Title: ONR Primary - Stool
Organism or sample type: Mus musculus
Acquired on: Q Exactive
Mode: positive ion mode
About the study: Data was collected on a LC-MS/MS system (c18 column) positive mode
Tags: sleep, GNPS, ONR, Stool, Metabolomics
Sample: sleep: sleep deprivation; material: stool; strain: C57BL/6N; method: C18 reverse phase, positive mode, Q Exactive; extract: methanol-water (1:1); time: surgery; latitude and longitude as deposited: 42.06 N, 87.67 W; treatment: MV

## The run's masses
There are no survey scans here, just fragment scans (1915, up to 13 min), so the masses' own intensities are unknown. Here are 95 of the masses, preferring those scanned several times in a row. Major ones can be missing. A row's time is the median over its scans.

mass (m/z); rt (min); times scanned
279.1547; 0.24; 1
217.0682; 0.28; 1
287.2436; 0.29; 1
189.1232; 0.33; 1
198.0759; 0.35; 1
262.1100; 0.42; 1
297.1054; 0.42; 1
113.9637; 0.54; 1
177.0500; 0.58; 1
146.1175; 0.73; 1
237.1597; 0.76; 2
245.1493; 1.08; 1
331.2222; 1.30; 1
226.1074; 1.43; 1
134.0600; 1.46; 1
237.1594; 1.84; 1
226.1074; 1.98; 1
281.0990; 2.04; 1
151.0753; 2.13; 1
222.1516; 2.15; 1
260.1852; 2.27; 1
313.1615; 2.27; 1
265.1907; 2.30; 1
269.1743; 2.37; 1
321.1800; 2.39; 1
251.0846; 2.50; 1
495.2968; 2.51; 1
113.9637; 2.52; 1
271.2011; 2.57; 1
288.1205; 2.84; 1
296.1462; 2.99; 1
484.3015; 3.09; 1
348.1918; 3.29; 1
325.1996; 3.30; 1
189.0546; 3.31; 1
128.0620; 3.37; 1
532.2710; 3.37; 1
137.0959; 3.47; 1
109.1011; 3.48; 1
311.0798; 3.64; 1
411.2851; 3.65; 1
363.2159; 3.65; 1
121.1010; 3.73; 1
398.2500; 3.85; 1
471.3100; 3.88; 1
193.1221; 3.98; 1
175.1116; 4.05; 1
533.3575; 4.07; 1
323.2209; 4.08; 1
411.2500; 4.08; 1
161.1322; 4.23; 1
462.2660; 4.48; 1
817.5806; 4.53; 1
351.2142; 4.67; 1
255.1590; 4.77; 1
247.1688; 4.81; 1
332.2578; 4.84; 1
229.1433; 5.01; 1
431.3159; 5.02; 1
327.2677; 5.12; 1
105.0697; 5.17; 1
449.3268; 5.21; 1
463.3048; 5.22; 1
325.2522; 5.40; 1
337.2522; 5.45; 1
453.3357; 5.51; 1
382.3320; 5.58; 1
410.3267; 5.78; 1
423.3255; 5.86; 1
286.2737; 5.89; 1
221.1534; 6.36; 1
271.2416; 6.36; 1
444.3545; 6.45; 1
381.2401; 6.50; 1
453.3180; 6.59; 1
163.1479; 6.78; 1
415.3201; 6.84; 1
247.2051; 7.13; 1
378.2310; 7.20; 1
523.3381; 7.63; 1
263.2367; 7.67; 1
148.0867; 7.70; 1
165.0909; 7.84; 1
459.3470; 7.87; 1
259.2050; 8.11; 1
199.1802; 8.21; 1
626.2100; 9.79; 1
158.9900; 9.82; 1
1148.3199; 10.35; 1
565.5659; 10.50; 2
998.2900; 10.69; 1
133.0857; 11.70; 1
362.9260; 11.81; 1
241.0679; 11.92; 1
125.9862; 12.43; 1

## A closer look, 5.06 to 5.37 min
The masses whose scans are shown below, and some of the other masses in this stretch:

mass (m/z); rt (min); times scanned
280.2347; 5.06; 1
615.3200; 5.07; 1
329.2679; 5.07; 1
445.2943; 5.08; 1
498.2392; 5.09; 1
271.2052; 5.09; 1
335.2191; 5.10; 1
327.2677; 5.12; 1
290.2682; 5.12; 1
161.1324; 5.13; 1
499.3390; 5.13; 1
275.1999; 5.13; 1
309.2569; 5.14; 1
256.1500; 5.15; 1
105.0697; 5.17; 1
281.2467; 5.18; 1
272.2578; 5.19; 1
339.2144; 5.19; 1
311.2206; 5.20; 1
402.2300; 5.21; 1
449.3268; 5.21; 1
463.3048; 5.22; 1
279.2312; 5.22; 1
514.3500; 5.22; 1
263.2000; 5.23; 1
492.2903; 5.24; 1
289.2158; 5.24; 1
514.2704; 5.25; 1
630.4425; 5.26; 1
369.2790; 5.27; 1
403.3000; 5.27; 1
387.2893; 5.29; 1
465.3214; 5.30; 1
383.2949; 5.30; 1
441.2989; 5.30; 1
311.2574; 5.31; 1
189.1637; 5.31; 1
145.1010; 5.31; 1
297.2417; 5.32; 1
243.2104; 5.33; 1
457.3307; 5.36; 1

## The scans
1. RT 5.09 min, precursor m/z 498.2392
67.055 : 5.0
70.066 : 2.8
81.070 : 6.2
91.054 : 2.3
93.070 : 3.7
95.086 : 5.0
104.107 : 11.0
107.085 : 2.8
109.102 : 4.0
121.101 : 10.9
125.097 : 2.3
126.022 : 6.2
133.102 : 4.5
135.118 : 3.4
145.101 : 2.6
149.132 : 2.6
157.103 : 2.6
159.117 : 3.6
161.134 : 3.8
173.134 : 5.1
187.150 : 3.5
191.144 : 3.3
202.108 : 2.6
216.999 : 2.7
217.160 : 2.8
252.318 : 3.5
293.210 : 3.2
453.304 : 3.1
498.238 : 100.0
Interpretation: Ion C25H37N3NaO4S+, likely [M+Na]+ of C25H37N3O4S; structure open. Likely class: Carboxylic acids and derivatives. This ion alone may not settle the call.
Assigned peaks: 67.055 = C5H7+; 70.066 = C4H8N+; 81.070 = C6H9+; 91.054 = C7H7+; 93.070 = C7H9+; 95.086 = C7H11+; 104.107 = C5H14NO+; 107.085 = C8H11+; 109.102 = C8H13+; 121.101 = C9H13+; 125.097 = C8H13O+; 126.022 = C2H8NO3S+; 133.102 = C10H13+; 145.101 = C11H13+; 149.132 = C11H17+; 159.117 = C12H15+; 191.144 = C13H19O+; 202.108 = C9H16NO4+; 293.210 = C18H29O3+; 498.238 = C25H37N3NaO4S+ precursor

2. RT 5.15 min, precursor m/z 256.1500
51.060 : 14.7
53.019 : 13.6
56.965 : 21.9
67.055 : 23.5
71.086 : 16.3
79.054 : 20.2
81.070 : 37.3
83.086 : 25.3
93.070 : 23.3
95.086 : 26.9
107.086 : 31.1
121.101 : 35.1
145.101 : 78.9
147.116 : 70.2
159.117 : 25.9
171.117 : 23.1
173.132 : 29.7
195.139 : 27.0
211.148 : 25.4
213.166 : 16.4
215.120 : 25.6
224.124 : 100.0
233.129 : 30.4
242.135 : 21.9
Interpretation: Mass differences fit CH4O to 224.124. Fragments with one fitting formula: 107.086 C8H11+, 95.086 C7H11+, 83.086 C6H11+, 79.054 C6H7+, 71.086 C5H11+, 67.055 C5H7+.

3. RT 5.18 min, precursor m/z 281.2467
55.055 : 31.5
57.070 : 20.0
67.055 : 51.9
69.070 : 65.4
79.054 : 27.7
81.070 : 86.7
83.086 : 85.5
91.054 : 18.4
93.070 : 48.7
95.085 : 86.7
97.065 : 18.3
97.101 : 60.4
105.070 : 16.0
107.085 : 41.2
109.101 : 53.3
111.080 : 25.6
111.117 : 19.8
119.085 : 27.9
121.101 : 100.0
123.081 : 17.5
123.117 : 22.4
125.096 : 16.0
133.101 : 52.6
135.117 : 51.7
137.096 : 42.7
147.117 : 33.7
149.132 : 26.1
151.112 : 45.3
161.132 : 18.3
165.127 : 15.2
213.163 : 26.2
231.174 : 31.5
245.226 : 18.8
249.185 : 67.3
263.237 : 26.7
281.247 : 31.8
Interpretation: The ion is C18H33O2+. Likely class: Fatty Acyls.
Assigned peaks: 55.055 = C4H7+; 57.070 = C4H9+; 67.055 = C5H7+; 69.070 = C5H9+; 79.054 = C6H7+; 81.070 = C6H9+; 83.086 = C6H11+; 91.054 = C7H7+; 93.070 = C7H9+; 95.085 = C7H11+; 97.065 = C6H9O+; 97.101 = C7H13+; 105.070 = C8H9+; 107.085 = C8H11+; 109.101 = C8H13+; 111.080 = C7H11O+; 111.117 = C8H15+; 119.085 = C9H11+; 121.101 = C9H13+; 123.081 = C8H11O+; 123.117 = C9H15+; 125.096 = C8H13O+; 133.101 = C10H13+; 135.117 = C10H15+; 137.096 = C9H13O+; 147.117 = C11H15+; 149.132 = C11H17+; 151.112 = C10H15O+; 165.127 = C11H17O+; 245.226 = C18H29+ (loss of 2 H2O); 263.237 = C18H31O+ (loss of H2O); 281.247 = C18H33O2+ precursor

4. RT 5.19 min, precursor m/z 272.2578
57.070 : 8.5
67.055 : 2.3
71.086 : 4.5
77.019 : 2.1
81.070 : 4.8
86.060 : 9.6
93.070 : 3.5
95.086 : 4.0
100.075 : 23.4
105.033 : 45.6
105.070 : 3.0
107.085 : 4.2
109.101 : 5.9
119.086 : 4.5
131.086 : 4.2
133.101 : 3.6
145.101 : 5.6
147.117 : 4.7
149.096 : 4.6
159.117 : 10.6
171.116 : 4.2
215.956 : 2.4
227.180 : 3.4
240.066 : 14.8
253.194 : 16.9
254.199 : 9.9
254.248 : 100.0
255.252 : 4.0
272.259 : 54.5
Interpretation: Ion C16H34NO2+, likely [M+H]+ of C16H33NO2; structure open.
Assigned peaks: 57.070 = C4H9+; 71.086 = C5H11+; 81.070 = C6H9+; 86.060 = C4H8NO+; 100.075 = C5H10NO+; 107.085 = C8H11+; 109.101 = C8H13+; 119.086 = C9H11+; 147.117 = C11H15+; 254.248 = C16H32NO+ (loss of H2O); 272.259 = C16H34NO2+ precursor

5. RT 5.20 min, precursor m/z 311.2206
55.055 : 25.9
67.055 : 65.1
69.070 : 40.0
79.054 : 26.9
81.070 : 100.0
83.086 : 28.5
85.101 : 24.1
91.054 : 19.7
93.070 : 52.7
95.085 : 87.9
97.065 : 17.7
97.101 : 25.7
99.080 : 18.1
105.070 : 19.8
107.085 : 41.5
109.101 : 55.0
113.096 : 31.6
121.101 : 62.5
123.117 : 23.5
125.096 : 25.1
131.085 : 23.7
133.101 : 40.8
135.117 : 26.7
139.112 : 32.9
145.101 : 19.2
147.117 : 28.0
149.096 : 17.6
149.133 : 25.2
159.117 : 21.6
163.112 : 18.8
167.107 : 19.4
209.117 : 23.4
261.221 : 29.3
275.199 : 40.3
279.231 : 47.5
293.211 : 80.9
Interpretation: The ion is C18H31O4+.
Assigned peaks: 55.055 = C4H7+; 67.055 = C5H7+; 69.070 = C5H9+; 79.054 = C6H7+; 81.070 = C6H9+; 83.086 = C6H11+; 85.101 = C6H13+; 91.054 = C7H7+; 93.070 = C7H9+; 95.085 = C7H11+; 97.065 = C6H9O+; 97.101 = C7H13+; 99.080 = C6H11O+; 105.070 = C8H9+; 107.085 = C8H11+; 109.101 = C8H13+; 113.096 = C7H13O+; 121.101 = C9H13+; 123.117 = C9H15+; 125.096 = C8H13O+; 131.085 = C10H11+; 133.101 = C10H13+; 135.117 = C10H15+; 139.112 = C9H15O+; 145.101 = C11H13+; 147.117 = C11H15+; 149.096 = C10H13O+; 149.133 = C11H17+; 159.117 = C12H15+; 163.112 = C11H15O+; 167.107 = C10H15O2+; 209.117 = C12H17O3+; 275.199 = C18H27O2+ (loss of 2 H2O); 293.211 = C18H29O3+ (loss of H2O)

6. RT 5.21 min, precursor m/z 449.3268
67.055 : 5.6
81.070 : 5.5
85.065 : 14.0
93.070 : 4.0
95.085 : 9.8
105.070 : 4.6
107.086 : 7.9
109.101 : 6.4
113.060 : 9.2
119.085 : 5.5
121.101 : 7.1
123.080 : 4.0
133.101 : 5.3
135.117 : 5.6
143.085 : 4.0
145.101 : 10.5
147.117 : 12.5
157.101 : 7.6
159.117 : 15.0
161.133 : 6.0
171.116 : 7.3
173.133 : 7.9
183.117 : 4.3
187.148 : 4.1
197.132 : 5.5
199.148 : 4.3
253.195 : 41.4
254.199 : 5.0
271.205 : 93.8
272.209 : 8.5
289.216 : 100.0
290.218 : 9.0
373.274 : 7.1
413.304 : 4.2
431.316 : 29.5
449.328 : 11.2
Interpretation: Ion C27H45O5+, likely [M+H]+ of C27H44O5; structure open. Likely class: Steroids and steroid derivatives.
Assigned peaks: 67.055 = C5H7+; 81.070 = C6H9+; 85.065 = C5H9O+; 95.085 = C7H11+; 105.070 = C8H9+; 107.086 = C8H11+; 109.101 = C8H13+; 113.060 = C6H9O2+; 119.085 = C9H11+; 121.101 = C9H13+; 133.101 = C10H13+; 135.117 = C10H15+; 145.101 = C11H13+; 147.117 = C11H15+; 157.101 = C12H13+; 159.117 = C12H15+; 161.133 = C12H17+; 171.116 = C13H15+; 173.133 = C13H17+; 183.117 = C14H15+; 187.148 = C14H19+; 197.132 = C15H17+; 199.148 = C15H19+; 271.205 = C19H27O+; 289.216 = C19H29O2+; 373.274 = C24H37O3+ (loss of C3H8O2); 413.304 = C27H41O3+ (loss of 2 H2O); 431.316 = C27H43O4+ (loss of H2O); 449.328 = C27H45O5+ precursor

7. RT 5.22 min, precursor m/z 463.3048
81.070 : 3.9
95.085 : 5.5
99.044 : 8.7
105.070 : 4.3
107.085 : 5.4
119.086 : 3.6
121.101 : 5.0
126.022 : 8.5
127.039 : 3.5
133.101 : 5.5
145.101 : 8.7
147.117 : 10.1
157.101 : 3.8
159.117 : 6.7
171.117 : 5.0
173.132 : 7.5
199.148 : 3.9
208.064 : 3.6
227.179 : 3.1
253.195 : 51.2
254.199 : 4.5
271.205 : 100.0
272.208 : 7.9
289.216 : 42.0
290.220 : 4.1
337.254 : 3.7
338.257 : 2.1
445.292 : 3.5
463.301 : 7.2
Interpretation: Ion C27H43O6+, likely [M+H]+ of C27H42O6; structure open. Likely class: Steroids and steroid derivatives.
Assigned peaks: 95.085 = C7H11+; 99.044 = C5H7O2+; 105.070 = C8H9+; 107.085 = C8H11+; 121.101 = C9H13+; 133.101 = C10H13+; 145.101 = C11H13+; 147.117 = C11H15+; 159.117 = C12H15+; 171.117 = C13H15+; 173.132 = C13H17+; 253.195 = C19H25+; 271.205 = C19H27O+; 289.216 = C19H29O2+; 463.301 = C27H43O6+ precursor

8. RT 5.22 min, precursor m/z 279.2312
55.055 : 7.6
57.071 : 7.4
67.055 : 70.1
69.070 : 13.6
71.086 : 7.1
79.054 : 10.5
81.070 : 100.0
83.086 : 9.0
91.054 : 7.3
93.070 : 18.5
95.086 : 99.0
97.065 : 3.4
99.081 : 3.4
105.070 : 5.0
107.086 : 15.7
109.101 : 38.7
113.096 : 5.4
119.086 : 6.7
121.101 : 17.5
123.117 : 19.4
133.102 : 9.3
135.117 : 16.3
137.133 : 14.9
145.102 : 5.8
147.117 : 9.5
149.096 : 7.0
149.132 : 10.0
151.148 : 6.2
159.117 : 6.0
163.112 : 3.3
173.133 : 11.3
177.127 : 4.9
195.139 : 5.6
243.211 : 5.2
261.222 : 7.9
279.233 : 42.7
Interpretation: The ion is C18H31O2+. Likely class: Fatty Acyls.
Assigned peaks: 55.055 = C4H7+; 57.071 = C4H9+; 67.055 = C5H7+; 69.070 = C5H9+; 71.086 = C5H11+; 79.054 = C6H7+; 81.070 = C6H9+; 83.086 = C6H11+; 91.054 = C7H7+; 93.070 = C7H9+; 95.086 = C7H11+; 105.070 = C8H9+; 107.086 = C8H11+; 109.101 = C8H13+; 113.096 = C7H13O+; 119.086 = C9H11+; 121.101 = C9H13+; 123.117 = C9H15+; 133.102 = C10H13+; 135.117 = C10H15+; 137.133 = C10H17+; 145.102 = C11H13+; 147.117 = C11H15+; 149.096 = C10H13O+; 149.132 = C11H17+; 151.148 = C11H19+; 177.127 = C12H17O+; 195.139 = C12H19O2+ (loss of C6H12); 243.211 = C18H27+ (loss of 2 H2O); 261.222 = C18H29O+ (loss of H2O); 279.233 = C18H31O2+ precursor

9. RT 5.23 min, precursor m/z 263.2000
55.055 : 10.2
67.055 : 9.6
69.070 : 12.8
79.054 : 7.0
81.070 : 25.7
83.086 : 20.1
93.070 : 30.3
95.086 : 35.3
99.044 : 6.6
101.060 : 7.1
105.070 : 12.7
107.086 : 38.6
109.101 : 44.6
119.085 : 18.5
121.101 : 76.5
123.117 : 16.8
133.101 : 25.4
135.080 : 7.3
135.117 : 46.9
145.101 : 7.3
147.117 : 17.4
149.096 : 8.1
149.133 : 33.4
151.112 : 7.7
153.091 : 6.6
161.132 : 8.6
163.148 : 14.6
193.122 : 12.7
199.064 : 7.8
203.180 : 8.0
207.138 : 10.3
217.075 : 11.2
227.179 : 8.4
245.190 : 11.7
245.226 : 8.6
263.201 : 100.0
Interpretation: The ion is C17H27O2+.
Assigned peaks: 55.055 = C4H7+; 67.055 = C5H7+; 69.070 = C5H9+; 79.054 = C6H7+; 81.070 = C6H9+; 83.086 = C6H11+; 93.070 = C7H9+; 95.086 = C7H11+; 99.044 = C5H7O2+; 101.060 = C5H9O2+; 105.070 = C8H9+; 107.086 = C8H11+; 109.101 = C8H13+; 119.085 = C9H11+; 121.101 = C9H13+; 123.117 = C9H15+; 133.101 = C10H13+; 135.080 = C9H11O+; 135.117 = C10H15+; 145.101 = C11H13+; 147.117 = C11H15+; 149.096 = C10H13O+; 149.133 = C11H17+; 151.112 = C10H15O+; 153.091 = C9H13O2+; 161.132 = C12H17+; 163.148 = C12H19+; 193.122 = C12H17O2+ (loss of C5H10); 203.180 = C15H23+ (loss of C2H4O2); 207.138 = C13H19O2+ (loss of C4H8); 227.179 = C17H23+ (loss of 2 H2O); 245.190 = C17H25O+ (loss of H2O); 263.201 = C17H27O2+ precursor

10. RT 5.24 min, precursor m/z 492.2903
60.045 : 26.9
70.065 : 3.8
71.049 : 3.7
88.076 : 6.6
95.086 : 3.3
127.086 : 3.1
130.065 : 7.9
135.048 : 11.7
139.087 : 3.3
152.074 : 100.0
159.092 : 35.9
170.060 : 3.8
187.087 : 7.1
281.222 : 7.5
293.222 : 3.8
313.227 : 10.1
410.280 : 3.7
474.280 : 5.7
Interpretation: Tentative composition C26H42N3O4S+.
Assigned peaks: 60.045 = C2H6NO+; 88.076 = C4H10NO+; 130.065 = C9H8N+; 135.048 = C5H11O2S+; 152.074 = C5H14NO2S+; 159.092 = C10H11N2+; 187.087 = C11H11N2O+; 281.222 = C16H29N2O2+; 313.227 = C20H29N2O+; 474.280 = C26H40N3O3S+ (loss of H2O)
Structure candidates for C26H41N3O4S [M+H]+, most likely first: CCCCCCCCCC(=O)NC(Cc1c[nH]c2ccccc12)C(=O)NC(CO)CCS(C)=O (in silico): 0.17; not listed: 0.83

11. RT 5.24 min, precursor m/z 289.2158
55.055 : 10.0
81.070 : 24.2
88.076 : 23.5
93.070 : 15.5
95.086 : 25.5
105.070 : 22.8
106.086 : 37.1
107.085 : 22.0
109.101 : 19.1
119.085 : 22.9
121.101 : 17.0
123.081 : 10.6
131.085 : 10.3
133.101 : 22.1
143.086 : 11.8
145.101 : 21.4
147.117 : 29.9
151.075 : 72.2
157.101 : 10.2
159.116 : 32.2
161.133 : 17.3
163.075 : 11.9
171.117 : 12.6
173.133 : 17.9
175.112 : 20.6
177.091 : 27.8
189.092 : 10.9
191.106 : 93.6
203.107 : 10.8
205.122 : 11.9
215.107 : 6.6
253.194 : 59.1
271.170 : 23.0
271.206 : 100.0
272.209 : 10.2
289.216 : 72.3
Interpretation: The ion is C19H29O2+.
Assigned peaks: 55.055 = C4H7+; 81.070 = C6H9+; 93.070 = C7H9+; 95.086 = C7H11+; 105.070 = C8H9+; 107.085 = C8H11+; 109.101 = C8H13+; 119.085 = C9H11+; 121.101 = C9H13+; 123.081 = C8H11O+; 131.085 = C10H11+; 133.101 = C10H13+; 143.086 = C11H11+; 145.101 = C11H13+; 147.117 = C11H15+; 151.075 = C9H11O2+; 157.101 = C12H13+; 159.116 = C12H15+; 161.133 = C12H17+; 163.075 = C10H11O2+; 171.117 = C13H15+; 173.133 = C13H17+; 175.112 = C12H15O+; 177.091 = C11H13O2+; 189.092 = C12H13O2+; 191.106 = C12H15O2+ (loss of C7H14); 203.107 = C13H15O2+ (loss of C6H14); 205.122 = C13H17O2+ (loss of C6H12); 253.194 = C19H25+ (loss of 2 H2O); 271.206 = C19H27O+ (loss of H2O); 289.216 = C19H29O2+ precursor

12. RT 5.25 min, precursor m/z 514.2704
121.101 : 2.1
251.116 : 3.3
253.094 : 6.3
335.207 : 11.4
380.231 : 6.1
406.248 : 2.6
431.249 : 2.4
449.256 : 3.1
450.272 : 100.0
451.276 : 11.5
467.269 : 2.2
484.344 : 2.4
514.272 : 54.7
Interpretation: Ranked ion formulas (unconfirmed): C26H41N3NaO4S+ 0.09.

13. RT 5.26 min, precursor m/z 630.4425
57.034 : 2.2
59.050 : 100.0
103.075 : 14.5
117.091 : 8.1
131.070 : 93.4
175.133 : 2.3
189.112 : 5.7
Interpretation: Ion C30H64NO12+, likely [M+NH4]+ of C30H60O12; structure open.
Assigned peaks: 59.050 = C3H7O+; 103.075 = C5H11O2+; 117.091 = C6H13O2+; 131.070 = C6H11O3+; 189.112 = C9H17O4+
Structure candidates for C30H60O12 [M+NH4]+, most likely first: CC(O)COC(C)COC(C)COC(C)COC(C)COC(C)COC(C)COC(C)COC(C)COC(C)C(=O)O (in silico): 0.11; CC(O)COC(C)COC(C)COC(C)COC(C)COC(C)COC(C)COC(C)COC(C)COCCC(=O)O: 0.04; not listed: 0.85

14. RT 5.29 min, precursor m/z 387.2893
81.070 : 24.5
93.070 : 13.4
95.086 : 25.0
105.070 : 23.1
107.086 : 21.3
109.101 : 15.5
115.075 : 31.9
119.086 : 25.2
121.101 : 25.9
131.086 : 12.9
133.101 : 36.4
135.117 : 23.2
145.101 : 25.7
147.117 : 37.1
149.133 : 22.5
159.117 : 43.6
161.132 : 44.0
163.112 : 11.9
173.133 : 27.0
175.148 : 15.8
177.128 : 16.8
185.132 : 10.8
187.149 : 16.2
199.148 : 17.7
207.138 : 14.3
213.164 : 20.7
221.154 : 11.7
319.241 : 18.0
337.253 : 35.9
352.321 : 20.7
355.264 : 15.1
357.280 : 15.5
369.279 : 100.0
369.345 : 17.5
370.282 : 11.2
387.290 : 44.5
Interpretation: The ion is C25H39O3+. Likely class: Steroids and steroid derivatives.
Assigned peaks: 81.070 = C6H9+; 93.070 = C7H9+; 95.086 = C7H11+; 105.070 = C8H9+; 107.086 = C8H11+; 109.101 = C8H13+; 115.075 = C6H11O2+; 119.086 = C9H11+; 121.101 = C9H13+; 131.086 = C10H11+; 133.101 = C10H13+; 135.117 = C10H15+; 145.101 = C11H13+; 147.117 = C11H15+; 149.133 = C11H17+; 159.117 = C12H15+; 161.132 = C12H17+; 163.112 = C11H15O+; 173.133 = C13H17+; 175.148 = C13H19+; 177.128 = C12H17O+; 185.132 = C14H17+; 187.149 = C14H19+; 199.148 = C15H19+; 207.138 = C13H19O2+; 213.164 = C16H21+; 221.154 = C14H21O2+; 319.241 = C24H31+; 337.253 = C24H33O+; 355.264 = C24H35O2+ (loss of CH4O); 357.280 = C24H37O2+ (loss of CH2O); 369.279 = C25H37O2+ (loss of H2O); 387.290 = C25H39O3+ precursor

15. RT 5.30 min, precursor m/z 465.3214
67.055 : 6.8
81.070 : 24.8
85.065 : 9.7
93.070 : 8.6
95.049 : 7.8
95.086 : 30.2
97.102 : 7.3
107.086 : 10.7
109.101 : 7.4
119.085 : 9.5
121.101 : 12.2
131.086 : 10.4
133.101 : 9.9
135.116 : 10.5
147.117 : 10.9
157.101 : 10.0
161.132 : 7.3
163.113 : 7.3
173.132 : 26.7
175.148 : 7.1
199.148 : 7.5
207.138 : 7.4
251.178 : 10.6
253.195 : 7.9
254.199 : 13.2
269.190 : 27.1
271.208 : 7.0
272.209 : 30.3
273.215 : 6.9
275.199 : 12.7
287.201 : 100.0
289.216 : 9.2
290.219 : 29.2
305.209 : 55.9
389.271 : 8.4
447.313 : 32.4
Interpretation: Ion C27H45O6+, likely [M+H]+ of C27H44O6; structure open. Likely class: Steroids and steroid derivatives.
Assigned peaks: 67.055 = C5H7+; 81.070 = C6H9+; 85.065 = C5H9O+; 93.070 = C7H9+; 95.049 = C6H7O+; 95.086 = C7H11+; 97.102 = C7H13+; 107.086 = C8H11+; 109.101 = C8H13+; 119.085 = C9H11+; 121.101 = C9H13+; 131.086 = C10H11+; 133.101 = C10H13+; 135.116 = C10H15+; 147.117 = C11H15+; 157.101 = C12H13+; 161.132 = C12H17+; 173.132 = C13H17+; 175.148 = C13H19+; 199.148 = C15H19+; 207.138 = C13H19O2+; 253.195 = C19H25+; 275.199 = C18H27O2+; 287.201 = C19H27O2+; 289.216 = C19H29O2+

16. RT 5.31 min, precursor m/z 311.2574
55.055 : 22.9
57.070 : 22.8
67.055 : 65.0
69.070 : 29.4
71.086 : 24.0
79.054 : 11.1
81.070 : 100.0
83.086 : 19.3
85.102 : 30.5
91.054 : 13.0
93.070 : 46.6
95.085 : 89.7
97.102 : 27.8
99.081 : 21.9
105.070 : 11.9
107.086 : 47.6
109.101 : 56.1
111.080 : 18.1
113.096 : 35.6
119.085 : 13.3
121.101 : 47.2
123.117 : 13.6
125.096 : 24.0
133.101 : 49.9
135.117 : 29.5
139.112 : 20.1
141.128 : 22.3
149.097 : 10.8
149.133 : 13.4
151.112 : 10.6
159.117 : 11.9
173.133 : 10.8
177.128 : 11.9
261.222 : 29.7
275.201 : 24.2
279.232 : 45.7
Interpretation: The ion is C19H35O3+.
Assigned peaks: 55.055 = C4H7+; 57.070 = C4H9+; 67.055 = C5H7+; 69.070 = C5H9+; 71.086 = C5H11+; 79.054 = C6H7+; 81.070 = C6H9+; 83.086 = C6H11+; 85.102 = C6H13+; 91.054 = C7H7+; 93.070 = C7H9+; 95.085 = C7H11+; 97.102 = C7H13+; 99.081 = C6H11O+; 105.070 = C8H9+; 107.086 = C8H11+; 109.101 = C8H13+; 111.080 = C7H11O+; 113.096 = C7H13O+; 119.085 = C9H11+; 121.101 = C9H13+; 123.117 = C9H15+; 125.096 = C8H13O+; 133.101 = C10H13+; 135.117 = C10H15+; 139.112 = C9H15O+; 141.128 = C9H17O+; 149.097 = C10H13O+; 149.133 = C11H17+; 151.112 = C10H15O+; 159.117 = C12H15+; 261.222 = C18H29O+; 279.232 = C18H31O2+ (loss of CH4O)

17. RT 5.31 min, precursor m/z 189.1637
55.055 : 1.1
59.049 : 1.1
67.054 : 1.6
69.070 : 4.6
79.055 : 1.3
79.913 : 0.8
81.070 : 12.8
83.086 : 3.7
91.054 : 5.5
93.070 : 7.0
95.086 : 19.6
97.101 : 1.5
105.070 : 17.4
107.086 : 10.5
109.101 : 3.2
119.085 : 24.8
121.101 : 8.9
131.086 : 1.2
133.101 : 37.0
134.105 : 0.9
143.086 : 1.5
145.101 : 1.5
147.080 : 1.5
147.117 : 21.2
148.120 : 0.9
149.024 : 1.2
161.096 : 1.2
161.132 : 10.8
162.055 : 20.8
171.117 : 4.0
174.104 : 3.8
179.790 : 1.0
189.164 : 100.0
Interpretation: The ion is C14H21+.
Assigned peaks: 67.054 = C5H7+; 69.070 = C5H9+; 81.070 = C6H9+; 83.086 = C6H11+; 91.054 = C7H7+ (loss of C7H14); 93.070 = C7H9+ (loss of C7H12); 95.086 = C7H11+ (loss of C7H10); 105.070 = C8H9+ (loss of C6H12); 107.086 = C8H11+ (loss of C6H10); 109.101 = C8H13+ (loss of C6H8); 119.085 = C9H11+ (loss of C5H10); 121.101 = C9H13+ (loss of C5H8); 133.101 = C10H13+ (loss of C4H8); 145.101 = C11H13+ (loss of C3H8); 147.117 = C11H15+ (loss of C3H6); 161.132 = C12H17+ (loss of C2H4); 189.164 = C14H21+ precursor

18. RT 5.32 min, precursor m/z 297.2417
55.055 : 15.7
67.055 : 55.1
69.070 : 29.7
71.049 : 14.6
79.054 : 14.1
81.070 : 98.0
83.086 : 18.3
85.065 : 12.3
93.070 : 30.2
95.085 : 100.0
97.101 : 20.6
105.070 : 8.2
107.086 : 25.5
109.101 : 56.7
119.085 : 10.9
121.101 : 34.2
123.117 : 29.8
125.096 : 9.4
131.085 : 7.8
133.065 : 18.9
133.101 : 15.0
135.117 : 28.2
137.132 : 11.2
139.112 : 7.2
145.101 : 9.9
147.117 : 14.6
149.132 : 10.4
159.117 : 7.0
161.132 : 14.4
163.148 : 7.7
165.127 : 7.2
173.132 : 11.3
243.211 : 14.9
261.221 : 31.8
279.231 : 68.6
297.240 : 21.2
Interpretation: The ion is C18H33O3+.
Assigned peaks: 55.055 = C4H7+; 67.055 = C5H7+; 69.070 = C5H9+; 71.049 = C4H7O+; 79.054 = C6H7+; 81.070 = C6H9+; 83.086 = C6H11+; 85.065 = C5H9O+; 93.070 = C7H9+; 95.085 = C7H11+; 97.101 = C7H13+; 105.070 = C8H9+; 107.086 = C8H11+; 109.101 = C8H13+; 119.085 = C9H11+; 121.101 = C9H13+; 123.117 = C9H15+; 125.096 = C8H13O+; 131.085 = C10H11+; 133.065 = C9H9O+; 133.101 = C10H13+; 135.117 = C10H15+; 137.132 = C10H17+; 139.112 = C9H15O+; 145.101 = C11H13+; 147.117 = C11H15+; 149.132 = C11H17+; 159.117 = C12H15+; 161.132 = C12H17+; 163.148 = C12H19+; 165.127 = C11H17O+; 243.211 = C18H27+ (loss of 3 H2O); 261.221 = C18H29O+ (loss of 2 H2O); 279.231 = C18H31O2+ (loss of H2O); 297.240 = C18H33O3+ precursor

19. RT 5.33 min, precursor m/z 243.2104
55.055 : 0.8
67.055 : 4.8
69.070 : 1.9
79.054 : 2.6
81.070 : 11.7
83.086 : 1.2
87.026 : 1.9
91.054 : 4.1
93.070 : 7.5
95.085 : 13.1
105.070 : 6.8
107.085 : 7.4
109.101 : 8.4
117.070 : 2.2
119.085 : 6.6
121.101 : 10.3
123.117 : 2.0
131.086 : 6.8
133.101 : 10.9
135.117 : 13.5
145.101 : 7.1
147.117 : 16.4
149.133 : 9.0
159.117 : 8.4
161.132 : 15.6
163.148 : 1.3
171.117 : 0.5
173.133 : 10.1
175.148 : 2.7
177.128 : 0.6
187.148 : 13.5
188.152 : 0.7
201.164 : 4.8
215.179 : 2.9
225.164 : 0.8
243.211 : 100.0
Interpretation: The ion is C18H27+.
Assigned peaks: 55.055 = C4H7+; 67.055 = C5H7+; 69.070 = C5H9+; 79.054 = C6H7+; 81.070 = C6H9+; 83.086 = C6H11+; 91.054 = C7H7+; 93.070 = C7H9+; 95.085 = C7H11+; 105.070 = C8H9+; 107.085 = C8H11+; 109.101 = C8H13+; 117.070 = C9H9+; 119.085 = C9H11+; 121.101 = C9H13+; 123.117 = C9H15+; 131.086 = C10H11+; 133.101 = C10H13+; 135.117 = C10H15+; 145.101 = C11H13+ (loss of C7H14); 147.117 = C11H15+ (loss of C7H12); 149.133 = C11H17+ (loss of C7H10); 159.117 = C12H15+ (loss of C6H12); 161.132 = C12H17+ (loss of C6H10); 163.148 = C12H19+ (loss of C6H8); 173.133 = C13H17+ (loss of C5H10); 175.148 = C13H19+ (loss of C5H8); 187.148 = C14H19+ (loss of C4H8); 201.164 = C15H21+ (loss of C3H6); 215.179 = C16H23+ (loss of C2H4); 243.211 = C18H27+ precursor

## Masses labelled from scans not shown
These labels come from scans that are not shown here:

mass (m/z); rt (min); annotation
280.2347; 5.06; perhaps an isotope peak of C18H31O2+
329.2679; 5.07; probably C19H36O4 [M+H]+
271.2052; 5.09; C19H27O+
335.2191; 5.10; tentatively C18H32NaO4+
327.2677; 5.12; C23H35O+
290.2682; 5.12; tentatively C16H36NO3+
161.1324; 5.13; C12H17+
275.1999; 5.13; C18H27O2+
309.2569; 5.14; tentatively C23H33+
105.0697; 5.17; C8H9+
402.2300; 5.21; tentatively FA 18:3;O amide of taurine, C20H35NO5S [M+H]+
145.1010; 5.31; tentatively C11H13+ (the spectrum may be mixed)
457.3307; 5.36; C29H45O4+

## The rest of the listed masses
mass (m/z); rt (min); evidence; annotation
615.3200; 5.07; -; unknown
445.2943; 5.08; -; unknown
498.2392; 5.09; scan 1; probably C25H37N3O4S [M+Na]+
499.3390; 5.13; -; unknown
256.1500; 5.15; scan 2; unknown
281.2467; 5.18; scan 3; C18H33O2+
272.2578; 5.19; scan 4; probably C16H33NO2 [M+H]+
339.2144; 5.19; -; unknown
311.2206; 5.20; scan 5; C18H31O4+
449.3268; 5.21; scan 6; probably C27H44O5 [M+H]+
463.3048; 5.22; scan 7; probably C27H42O6 [M+H]+
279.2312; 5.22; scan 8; C18H31O2+
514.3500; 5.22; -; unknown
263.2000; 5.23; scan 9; C17H27O2+
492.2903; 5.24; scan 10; tentatively C26H42N3O4S+
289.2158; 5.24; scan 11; C19H29O2+
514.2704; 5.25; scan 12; unknown
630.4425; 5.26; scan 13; probably C30H60O12 [M+NH4]+
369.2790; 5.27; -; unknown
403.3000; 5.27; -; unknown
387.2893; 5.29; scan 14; C25H39O3+
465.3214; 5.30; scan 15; probably C27H44O6 [M+H]+
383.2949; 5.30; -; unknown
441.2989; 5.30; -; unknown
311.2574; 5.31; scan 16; C19H35O3+
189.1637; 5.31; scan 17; C14H21+
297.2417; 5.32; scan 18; C18H33O3+
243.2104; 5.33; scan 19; C18H27+